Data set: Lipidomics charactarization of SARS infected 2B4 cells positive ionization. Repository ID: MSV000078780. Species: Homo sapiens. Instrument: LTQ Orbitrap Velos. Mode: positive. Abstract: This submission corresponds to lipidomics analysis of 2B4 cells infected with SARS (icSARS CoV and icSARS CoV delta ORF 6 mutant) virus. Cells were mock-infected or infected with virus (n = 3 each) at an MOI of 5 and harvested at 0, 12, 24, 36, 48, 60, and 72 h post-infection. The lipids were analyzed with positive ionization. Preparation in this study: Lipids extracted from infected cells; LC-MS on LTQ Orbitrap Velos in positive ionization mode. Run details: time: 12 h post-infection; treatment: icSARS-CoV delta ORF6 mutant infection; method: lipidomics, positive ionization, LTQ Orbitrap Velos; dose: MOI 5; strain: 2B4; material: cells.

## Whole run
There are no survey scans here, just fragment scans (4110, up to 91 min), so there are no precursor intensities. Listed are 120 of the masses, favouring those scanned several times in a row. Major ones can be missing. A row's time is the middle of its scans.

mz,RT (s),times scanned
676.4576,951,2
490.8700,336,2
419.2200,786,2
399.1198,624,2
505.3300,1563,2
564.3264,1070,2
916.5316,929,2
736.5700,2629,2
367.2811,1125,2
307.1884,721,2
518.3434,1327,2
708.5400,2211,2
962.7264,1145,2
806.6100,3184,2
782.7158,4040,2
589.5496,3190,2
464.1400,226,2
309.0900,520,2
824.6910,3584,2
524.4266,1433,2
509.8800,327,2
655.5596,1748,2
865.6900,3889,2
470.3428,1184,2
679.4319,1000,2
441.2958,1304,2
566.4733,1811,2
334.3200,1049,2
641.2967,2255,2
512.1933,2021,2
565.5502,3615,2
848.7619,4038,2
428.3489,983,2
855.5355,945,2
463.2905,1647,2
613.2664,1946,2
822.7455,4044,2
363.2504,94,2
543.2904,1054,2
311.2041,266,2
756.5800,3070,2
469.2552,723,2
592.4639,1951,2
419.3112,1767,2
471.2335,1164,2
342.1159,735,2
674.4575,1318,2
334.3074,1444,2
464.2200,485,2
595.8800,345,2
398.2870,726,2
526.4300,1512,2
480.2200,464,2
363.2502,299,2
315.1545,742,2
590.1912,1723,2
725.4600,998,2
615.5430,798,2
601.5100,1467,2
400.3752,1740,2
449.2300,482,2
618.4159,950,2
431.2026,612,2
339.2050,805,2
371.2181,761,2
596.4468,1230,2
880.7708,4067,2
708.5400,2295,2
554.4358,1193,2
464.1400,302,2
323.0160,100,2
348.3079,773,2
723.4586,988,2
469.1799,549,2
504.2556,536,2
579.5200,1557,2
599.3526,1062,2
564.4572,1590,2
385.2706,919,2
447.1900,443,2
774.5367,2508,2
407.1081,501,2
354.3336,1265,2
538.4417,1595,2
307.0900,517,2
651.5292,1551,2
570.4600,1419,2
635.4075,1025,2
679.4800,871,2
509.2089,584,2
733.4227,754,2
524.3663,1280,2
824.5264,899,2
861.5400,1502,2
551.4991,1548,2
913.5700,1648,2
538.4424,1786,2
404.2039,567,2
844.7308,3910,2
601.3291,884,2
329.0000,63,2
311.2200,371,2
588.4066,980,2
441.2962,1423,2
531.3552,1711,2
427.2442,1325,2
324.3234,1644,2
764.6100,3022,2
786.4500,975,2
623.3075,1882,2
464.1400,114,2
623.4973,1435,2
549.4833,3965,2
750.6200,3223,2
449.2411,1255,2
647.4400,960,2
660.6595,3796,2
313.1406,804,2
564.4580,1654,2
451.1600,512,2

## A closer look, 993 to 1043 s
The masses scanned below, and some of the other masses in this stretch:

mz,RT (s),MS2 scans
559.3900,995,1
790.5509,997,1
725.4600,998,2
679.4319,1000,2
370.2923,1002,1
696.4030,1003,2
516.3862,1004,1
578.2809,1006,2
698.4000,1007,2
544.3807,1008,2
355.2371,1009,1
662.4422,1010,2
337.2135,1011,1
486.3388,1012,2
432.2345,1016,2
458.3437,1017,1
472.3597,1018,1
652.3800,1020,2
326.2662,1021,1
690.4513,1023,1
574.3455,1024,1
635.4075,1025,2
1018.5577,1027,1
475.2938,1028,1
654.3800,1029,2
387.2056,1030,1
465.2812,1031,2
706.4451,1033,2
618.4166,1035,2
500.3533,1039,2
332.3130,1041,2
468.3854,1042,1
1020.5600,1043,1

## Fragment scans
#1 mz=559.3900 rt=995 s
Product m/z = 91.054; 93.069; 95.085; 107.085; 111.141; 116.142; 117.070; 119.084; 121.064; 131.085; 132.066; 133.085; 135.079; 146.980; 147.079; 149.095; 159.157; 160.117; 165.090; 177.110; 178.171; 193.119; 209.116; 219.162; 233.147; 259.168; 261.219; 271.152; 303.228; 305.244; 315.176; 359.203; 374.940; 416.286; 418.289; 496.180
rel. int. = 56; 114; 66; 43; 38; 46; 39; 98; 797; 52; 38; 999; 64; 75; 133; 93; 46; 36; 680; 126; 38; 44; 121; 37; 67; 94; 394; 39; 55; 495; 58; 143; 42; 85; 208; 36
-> Low-mass fragments fit 131.085 C10H11+, 119.084 C9H11+, 95.085 C7H11+, 93.069 C7H9+, 91.054 C7H7+. Ranked ion formulas (unconfirmed): C29H55N2O8+, score 0.35. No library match.

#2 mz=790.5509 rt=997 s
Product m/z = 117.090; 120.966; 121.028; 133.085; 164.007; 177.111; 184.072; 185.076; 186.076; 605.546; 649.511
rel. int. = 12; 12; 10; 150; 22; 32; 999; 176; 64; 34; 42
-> C42H81NO10P+; most likely C42H80NO10P as [M+H]+. No structure assigned. A better scan would help confirm this.
Peak assignments:
- 184.072: C5H15NO4P+
- 649.511: C36H74O7P+

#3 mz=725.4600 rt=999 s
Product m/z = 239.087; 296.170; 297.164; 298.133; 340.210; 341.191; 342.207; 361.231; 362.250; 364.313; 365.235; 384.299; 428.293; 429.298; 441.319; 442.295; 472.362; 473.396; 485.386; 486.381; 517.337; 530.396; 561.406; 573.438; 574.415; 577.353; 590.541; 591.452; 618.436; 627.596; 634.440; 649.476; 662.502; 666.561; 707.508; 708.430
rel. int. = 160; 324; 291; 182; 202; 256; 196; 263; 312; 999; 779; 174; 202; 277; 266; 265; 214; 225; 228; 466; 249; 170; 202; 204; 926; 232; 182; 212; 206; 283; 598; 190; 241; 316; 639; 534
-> Ranked ion formulas (unconfirmed): C37H65N4O10+, score 0.16. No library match.

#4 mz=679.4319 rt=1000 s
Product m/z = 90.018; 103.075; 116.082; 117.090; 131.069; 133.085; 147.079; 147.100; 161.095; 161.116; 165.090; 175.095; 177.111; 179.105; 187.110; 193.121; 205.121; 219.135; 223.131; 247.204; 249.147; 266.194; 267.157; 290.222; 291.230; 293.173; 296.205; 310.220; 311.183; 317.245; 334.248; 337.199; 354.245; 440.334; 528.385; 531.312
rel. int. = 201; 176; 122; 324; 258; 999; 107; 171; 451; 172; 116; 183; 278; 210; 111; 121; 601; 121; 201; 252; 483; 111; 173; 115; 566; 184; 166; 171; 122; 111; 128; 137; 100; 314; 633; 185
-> Tentative composition C33H63N2O12+.
Peak assignments:
- 90.018: C2H4NO3+
- 103.075: C5H11O2+
- 117.090: C6H13O2+
- 131.069: C6H11O3+
- 133.085: C6H13O3+
- 147.079: C10H11O+
- 147.100: C7H15O3+
- 161.095: C11H13O+
- 161.116: C8H17O3+
- 165.090: C10H13O2+
- 175.095: C8H15O4+
- 177.111: C8H17O4+
- 179.105: C11H15O2+
- 187.110: C13H15O+
- 193.121: C12H17O2+
- 205.121: C13H17O2+
- 219.135: C14H19O2+
- 223.131: C13H19O3+
- 247.204: C17H27O+
- 249.147: C15H21O3+
- 266.194: C12H28NO5+
- 267.157: C15H23O4+
- 290.222: C19H30O2+•
- 291.230: C19H31O2+
- 293.173: C17H25O4+
- 296.205: C13H30NO6+
- 310.220: C14H32NO6+
- 311.183: C17H27O5+
- 317.245: C21H33O2+
- 334.248: C21H34O3+•
- 337.199: C19H29O5+
- 354.245: C16H36NO7+
- 440.334: C25H46NO5+
- 528.385: C29H54NO7+
- 531.312: C27H47O10+

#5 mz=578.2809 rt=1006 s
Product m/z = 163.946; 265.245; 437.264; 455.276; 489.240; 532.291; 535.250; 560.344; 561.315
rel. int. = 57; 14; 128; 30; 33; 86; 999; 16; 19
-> The ion is C28H46NNaO8P+. A better scan would help confirm this. Some main peaks are unassigned, so the spectrum may be mixed.

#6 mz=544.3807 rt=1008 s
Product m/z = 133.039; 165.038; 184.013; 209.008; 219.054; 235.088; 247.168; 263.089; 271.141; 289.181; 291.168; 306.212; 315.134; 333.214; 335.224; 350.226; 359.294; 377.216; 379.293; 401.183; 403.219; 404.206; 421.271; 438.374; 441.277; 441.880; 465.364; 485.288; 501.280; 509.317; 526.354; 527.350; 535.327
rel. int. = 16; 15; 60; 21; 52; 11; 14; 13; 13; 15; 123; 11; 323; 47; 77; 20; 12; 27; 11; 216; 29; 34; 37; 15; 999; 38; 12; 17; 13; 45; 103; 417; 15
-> Tentative composition C29H54NO8+. A better scan would help confirm this. Some main peaks are unassigned, so the spectrum may be mixed.

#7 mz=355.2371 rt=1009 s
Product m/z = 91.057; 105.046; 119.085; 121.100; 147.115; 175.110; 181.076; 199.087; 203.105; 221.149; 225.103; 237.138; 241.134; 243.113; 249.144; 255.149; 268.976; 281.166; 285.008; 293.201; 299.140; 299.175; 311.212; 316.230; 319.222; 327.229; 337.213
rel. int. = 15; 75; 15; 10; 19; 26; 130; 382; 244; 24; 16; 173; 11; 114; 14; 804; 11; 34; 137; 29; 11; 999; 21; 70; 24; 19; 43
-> Reads as calcium adduct ion (CaC18H37NO3+).

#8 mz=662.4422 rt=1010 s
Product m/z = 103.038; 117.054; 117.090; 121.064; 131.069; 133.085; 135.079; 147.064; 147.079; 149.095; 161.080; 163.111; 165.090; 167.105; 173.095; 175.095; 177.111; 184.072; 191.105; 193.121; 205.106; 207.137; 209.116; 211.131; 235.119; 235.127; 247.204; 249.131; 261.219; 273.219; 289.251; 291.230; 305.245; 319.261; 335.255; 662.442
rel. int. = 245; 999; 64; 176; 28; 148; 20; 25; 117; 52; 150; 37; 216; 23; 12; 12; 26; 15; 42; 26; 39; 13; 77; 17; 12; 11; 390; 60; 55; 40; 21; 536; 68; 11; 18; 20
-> Tentatively CCCCCCCCCc1ccc(OCCOCCOCCOCCOCCOCCOCCOCCOCC(=O)OC)cc1 or a related isomer (C34H60O11, [M+NH4]+). Likely class: Phenol ethers.
Peak assignments:
- 103.038: C4H7O3+
- 117.054: C5H9O3+
- 117.090: C6H13O2+
- 121.064: C8H9O+
- 133.085: C6H13O3+
- 147.079: C10H11O+
- 149.095: C10H13O+
- 161.080: C7H13O4+
- 165.090: C10H13O2+
- 191.105: C12H15O2+
- 209.116: C12H17O3+
- 247.204: C17H27O+
- 249.131: C11H21O6+
- 261.219: C18H29O+
- 273.219: C19H29O+
- 291.230: C19H31O2+
- 305.245: C20H33O2+
- 662.442: C34H64NO11+ (precursor)
Candidates for C34H60O11 [M+NH4]+, with the chance of each:
- 41% CCCCCCCCCc1ccc(OCCOCCOCCOCCOCCOCCOCCOCCOCC(=O)OC)cc1
- 17% CCCCCCCCCc1ccc(OCCOCCOCCOCCOCCOCCOCCOCCOCCC(=O)O)cc1
- 42% none of these

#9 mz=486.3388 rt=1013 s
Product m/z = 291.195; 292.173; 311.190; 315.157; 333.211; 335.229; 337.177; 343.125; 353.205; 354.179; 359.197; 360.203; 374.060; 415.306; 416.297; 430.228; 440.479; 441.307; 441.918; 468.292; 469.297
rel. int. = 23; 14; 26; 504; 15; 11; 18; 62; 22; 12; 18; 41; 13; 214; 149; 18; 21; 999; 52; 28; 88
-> Tentative composition C26H48NO7+.
Peak assignments:
- 415.306: C26H41NO3+•
- 416.297: C22H42NO6+ loss of C4H6O
- 441.307: C24H43NO6+•

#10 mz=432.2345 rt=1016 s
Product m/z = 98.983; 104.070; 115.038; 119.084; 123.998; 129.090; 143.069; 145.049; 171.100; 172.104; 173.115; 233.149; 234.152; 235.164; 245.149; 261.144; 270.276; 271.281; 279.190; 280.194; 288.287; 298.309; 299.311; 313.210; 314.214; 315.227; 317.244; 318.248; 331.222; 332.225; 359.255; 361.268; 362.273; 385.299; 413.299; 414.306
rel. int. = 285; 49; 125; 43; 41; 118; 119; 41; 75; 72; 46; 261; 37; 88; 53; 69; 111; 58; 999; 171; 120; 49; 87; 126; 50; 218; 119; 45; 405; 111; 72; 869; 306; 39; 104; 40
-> Tentative composition C24H34NO6+. A better scan would help confirm this. Some main peaks are unassigned, so the spectrum may be mixed.

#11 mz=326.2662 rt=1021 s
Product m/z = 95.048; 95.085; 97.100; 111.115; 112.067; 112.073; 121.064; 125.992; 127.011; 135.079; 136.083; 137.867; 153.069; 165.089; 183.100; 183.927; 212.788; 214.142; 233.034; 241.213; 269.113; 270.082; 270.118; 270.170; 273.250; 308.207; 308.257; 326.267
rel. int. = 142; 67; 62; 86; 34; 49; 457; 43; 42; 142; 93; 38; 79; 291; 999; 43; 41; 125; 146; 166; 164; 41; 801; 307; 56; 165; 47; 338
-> Tentative composition C19H36NO3+.
Peak assignments:
- 95.048: C6H7O+
- 95.085: C7H11+
- 97.100: C7H13+
- 111.115: C8H15+
- 121.064: C8H9O+
- 135.079: C9H11O+
- 165.089: C10H13O2+
- 183.100: C10H15O3+
- 214.142: C11H20NO3+
- 241.213: C15H29O2+ loss of C4H7NO
- 308.257: C19H34NO2+ loss of H2O
- 326.267: C19H36NO3+ (precursor)
Candidates for C19H32O3 [M+NH4]+, with the chance of each:
- 28% 2-[2-(4-nonylphenoxy)ethoxy]ethanol, CCCCCCCCCc1ccc(OCCOCCO)cc1
- 72% none of these

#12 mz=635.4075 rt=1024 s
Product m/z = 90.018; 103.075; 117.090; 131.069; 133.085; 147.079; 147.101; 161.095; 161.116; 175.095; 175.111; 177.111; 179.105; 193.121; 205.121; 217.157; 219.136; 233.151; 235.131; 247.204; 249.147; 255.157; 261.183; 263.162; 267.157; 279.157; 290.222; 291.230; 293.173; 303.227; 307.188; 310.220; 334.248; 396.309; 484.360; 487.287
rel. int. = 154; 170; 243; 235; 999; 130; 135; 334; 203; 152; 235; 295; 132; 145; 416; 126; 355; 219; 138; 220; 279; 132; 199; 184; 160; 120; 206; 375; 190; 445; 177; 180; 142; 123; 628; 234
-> Low-mass fragments fit 161.116 C8H17O3+, 147.101 C7H15O3+, 133.085 C6H13O3+, 131.069 C6H11O3+, 117.090 C6H13O2+, 103.075 C5H11O2+. Commonly read as 133.085 (polyethylene glycol unit), though other structures fit. Formula: undetermined. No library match.

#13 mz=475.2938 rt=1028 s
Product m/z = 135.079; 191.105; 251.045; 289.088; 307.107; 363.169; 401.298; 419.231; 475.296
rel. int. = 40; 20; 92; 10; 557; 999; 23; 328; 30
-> C28H44O4P+; most likely C28H43O4P as [M+H]+. No structure assigned. Likely class: Organic phosphoric acids and derivatives.
Peak assignments:
- 251.045: C12H12O4P+
- 307.107: C16H20O4P+
- 363.169: C20H28O4P+
- 419.231: C24H36O4P+ loss of C4H8
- 475.296: C28H44O4P+ (precursor)
Candidates for C28H43O4P [M+H]+, with the chance of each:
- 36% bis(2,4-ditert-butylphenyl) hydrogen phosphate, CC(C)(C)c1ccc(OP(=O)(O)Oc2ccc(C(C)(C)C)cc2C(C)(C)C)c(C(C)(C)C)c1
- 64% none of these

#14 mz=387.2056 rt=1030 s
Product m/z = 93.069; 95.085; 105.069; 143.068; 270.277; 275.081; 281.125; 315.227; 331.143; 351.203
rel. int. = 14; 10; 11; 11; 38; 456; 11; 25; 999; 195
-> C24H32ClO2+; most likely C24H31ClO2 as [M+H]+. No structure assigned. Likely class: Prenol lipids.
Peak assignments:
- 275.081: C16H16ClO2+
- 331.143: C20H24ClO2+ loss of C4H8
Candidates for C24H31ClO2 [M+H]+, with the chance of each:
- 45% CC(C)(C)C1=CC(=C2C=C(C(C)(C)C)C(=O)C(C(C)(C)C)=C2)C=C(Cl)C1=O
- 55% none of these

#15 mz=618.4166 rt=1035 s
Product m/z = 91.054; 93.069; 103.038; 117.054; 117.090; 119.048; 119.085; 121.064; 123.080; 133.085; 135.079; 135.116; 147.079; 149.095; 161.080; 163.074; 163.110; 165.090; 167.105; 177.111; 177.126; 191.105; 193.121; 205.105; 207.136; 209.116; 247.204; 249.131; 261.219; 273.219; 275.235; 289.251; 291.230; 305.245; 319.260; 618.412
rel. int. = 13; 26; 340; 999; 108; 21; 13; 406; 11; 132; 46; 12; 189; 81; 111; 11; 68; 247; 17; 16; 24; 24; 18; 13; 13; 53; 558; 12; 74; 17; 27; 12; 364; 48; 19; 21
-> Tentatively CCCCCCCCCc1ccc(OCCOCCOCCOCCOCCOCCOCCOCC(=O)OC)cc1 or a related isomer (C32H56O10, [M+NH4]+). Likely class: Phenol ethers.
Peak assignments:
- 103.038: C4H7O3+
- 117.054: C5H9O3+
- 117.090: C6H13O2+
- 121.064: C8H9O+
- 133.085: C6H13O3+
- 135.079: C9H11O+
- 147.079: C10H11O+
- 149.095: C10H13O+
- 161.080: C7H13O4+
- 163.110: C11H15O+
- 165.090: C10H13O2+
- 209.116: C12H17O3+
- 247.204: C17H27O+
- 261.219: C18H29O+
- 291.230: C19H31O2+
- 305.245: C20H33O2+
- 618.412: C32H60NO10+ (precursor)
Candidates for C32H56O10 [M+NH4]+, with the chance of each:
- 35% CCCCCCCCCc1ccc(OCCOCCOCCOCCOCCOCCOCCOCC(=O)OC)cc1
- 7% CCCCCCCCCc1ccc(OCCOCCOCCOCCOCCOCCOCCOCCC(=O)O)cc1
- 58% none of these

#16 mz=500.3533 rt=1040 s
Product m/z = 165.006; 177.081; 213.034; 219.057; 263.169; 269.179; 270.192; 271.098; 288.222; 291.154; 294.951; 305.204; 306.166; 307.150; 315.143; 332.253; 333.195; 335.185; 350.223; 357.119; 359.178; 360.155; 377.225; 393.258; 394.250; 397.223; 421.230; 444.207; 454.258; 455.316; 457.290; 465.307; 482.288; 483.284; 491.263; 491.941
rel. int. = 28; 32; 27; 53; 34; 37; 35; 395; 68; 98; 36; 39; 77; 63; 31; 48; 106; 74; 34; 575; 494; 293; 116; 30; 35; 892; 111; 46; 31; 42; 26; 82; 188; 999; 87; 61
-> The ion is C27H50NO7+. A better scan would help confirm this. Some main peaks are unassigned, so the spectrum may be mixed.

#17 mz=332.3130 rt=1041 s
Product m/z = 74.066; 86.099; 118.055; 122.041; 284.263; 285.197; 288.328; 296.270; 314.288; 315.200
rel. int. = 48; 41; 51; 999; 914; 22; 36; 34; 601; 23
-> The ion is C19H42NO3+. A better scan would help confirm this.

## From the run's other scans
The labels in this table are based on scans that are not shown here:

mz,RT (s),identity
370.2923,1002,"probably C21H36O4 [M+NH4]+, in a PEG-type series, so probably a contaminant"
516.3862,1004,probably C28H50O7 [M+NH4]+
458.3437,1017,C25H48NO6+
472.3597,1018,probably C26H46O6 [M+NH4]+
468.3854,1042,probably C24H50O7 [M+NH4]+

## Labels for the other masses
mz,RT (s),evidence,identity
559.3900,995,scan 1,not assigned
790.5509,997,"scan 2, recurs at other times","probably C42H80NO10P [M+H]+ (perhaps background, or a peak's tail)"
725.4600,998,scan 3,not assigned
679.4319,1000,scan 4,tentatively C33H63N2O12+
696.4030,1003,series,"probably an ethoxylated polymer, in a series with steps of C2H4O"
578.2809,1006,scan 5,probably C28H46NNaO8P+ (the spectrum may be mixed)
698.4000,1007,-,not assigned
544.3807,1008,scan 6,"tentatively C29H54NO8+ (the spectrum may be mixed), in a PEG-type series, so probably a contaminant"
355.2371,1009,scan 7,probably a calcium adduct ion
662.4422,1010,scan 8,"tentatively CCCCCCCCCc1ccc(OCCOCCOCCOCCOCCOCCOCCOCCOCC(=O)OC)cc1 or an isomer, C34H60O11 [M+NH4]+, usually a lab contaminant"
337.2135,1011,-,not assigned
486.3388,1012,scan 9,tentatively C26H48NO7+
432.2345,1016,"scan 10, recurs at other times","tentatively C24H34NO6+ (the spectrum may be mixed) (perhaps background, or a peak's tail)"
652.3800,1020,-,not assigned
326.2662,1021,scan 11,"tentatively C19H36NO3+, in a PEG-type series, so probably a contaminant"
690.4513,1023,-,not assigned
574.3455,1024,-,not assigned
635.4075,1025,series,"probably an ethoxylated polymer, in a series with steps of C2H4O"
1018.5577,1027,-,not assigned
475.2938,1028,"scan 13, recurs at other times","probably C28H43O4P [M+H]+ (perhaps background, or a peak's tail)"
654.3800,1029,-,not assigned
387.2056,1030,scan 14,probably C24H31ClO2 [M+H]+
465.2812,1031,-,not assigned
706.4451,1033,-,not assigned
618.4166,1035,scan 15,"tentatively CCCCCCCCCc1ccc(OCCOCCOCCOCCOCCOCCOCCOCC(=O)OC)cc1 or an isomer, C32H56O10 [M+NH4]+, usually a lab contaminant"
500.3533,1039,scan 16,"probably C27H50NO7+ (the spectrum may be mixed), in a PEG-type series, so probably a contaminant"
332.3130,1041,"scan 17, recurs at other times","probably C19H42NO3+ (perhaps background, or a peak's tail)"
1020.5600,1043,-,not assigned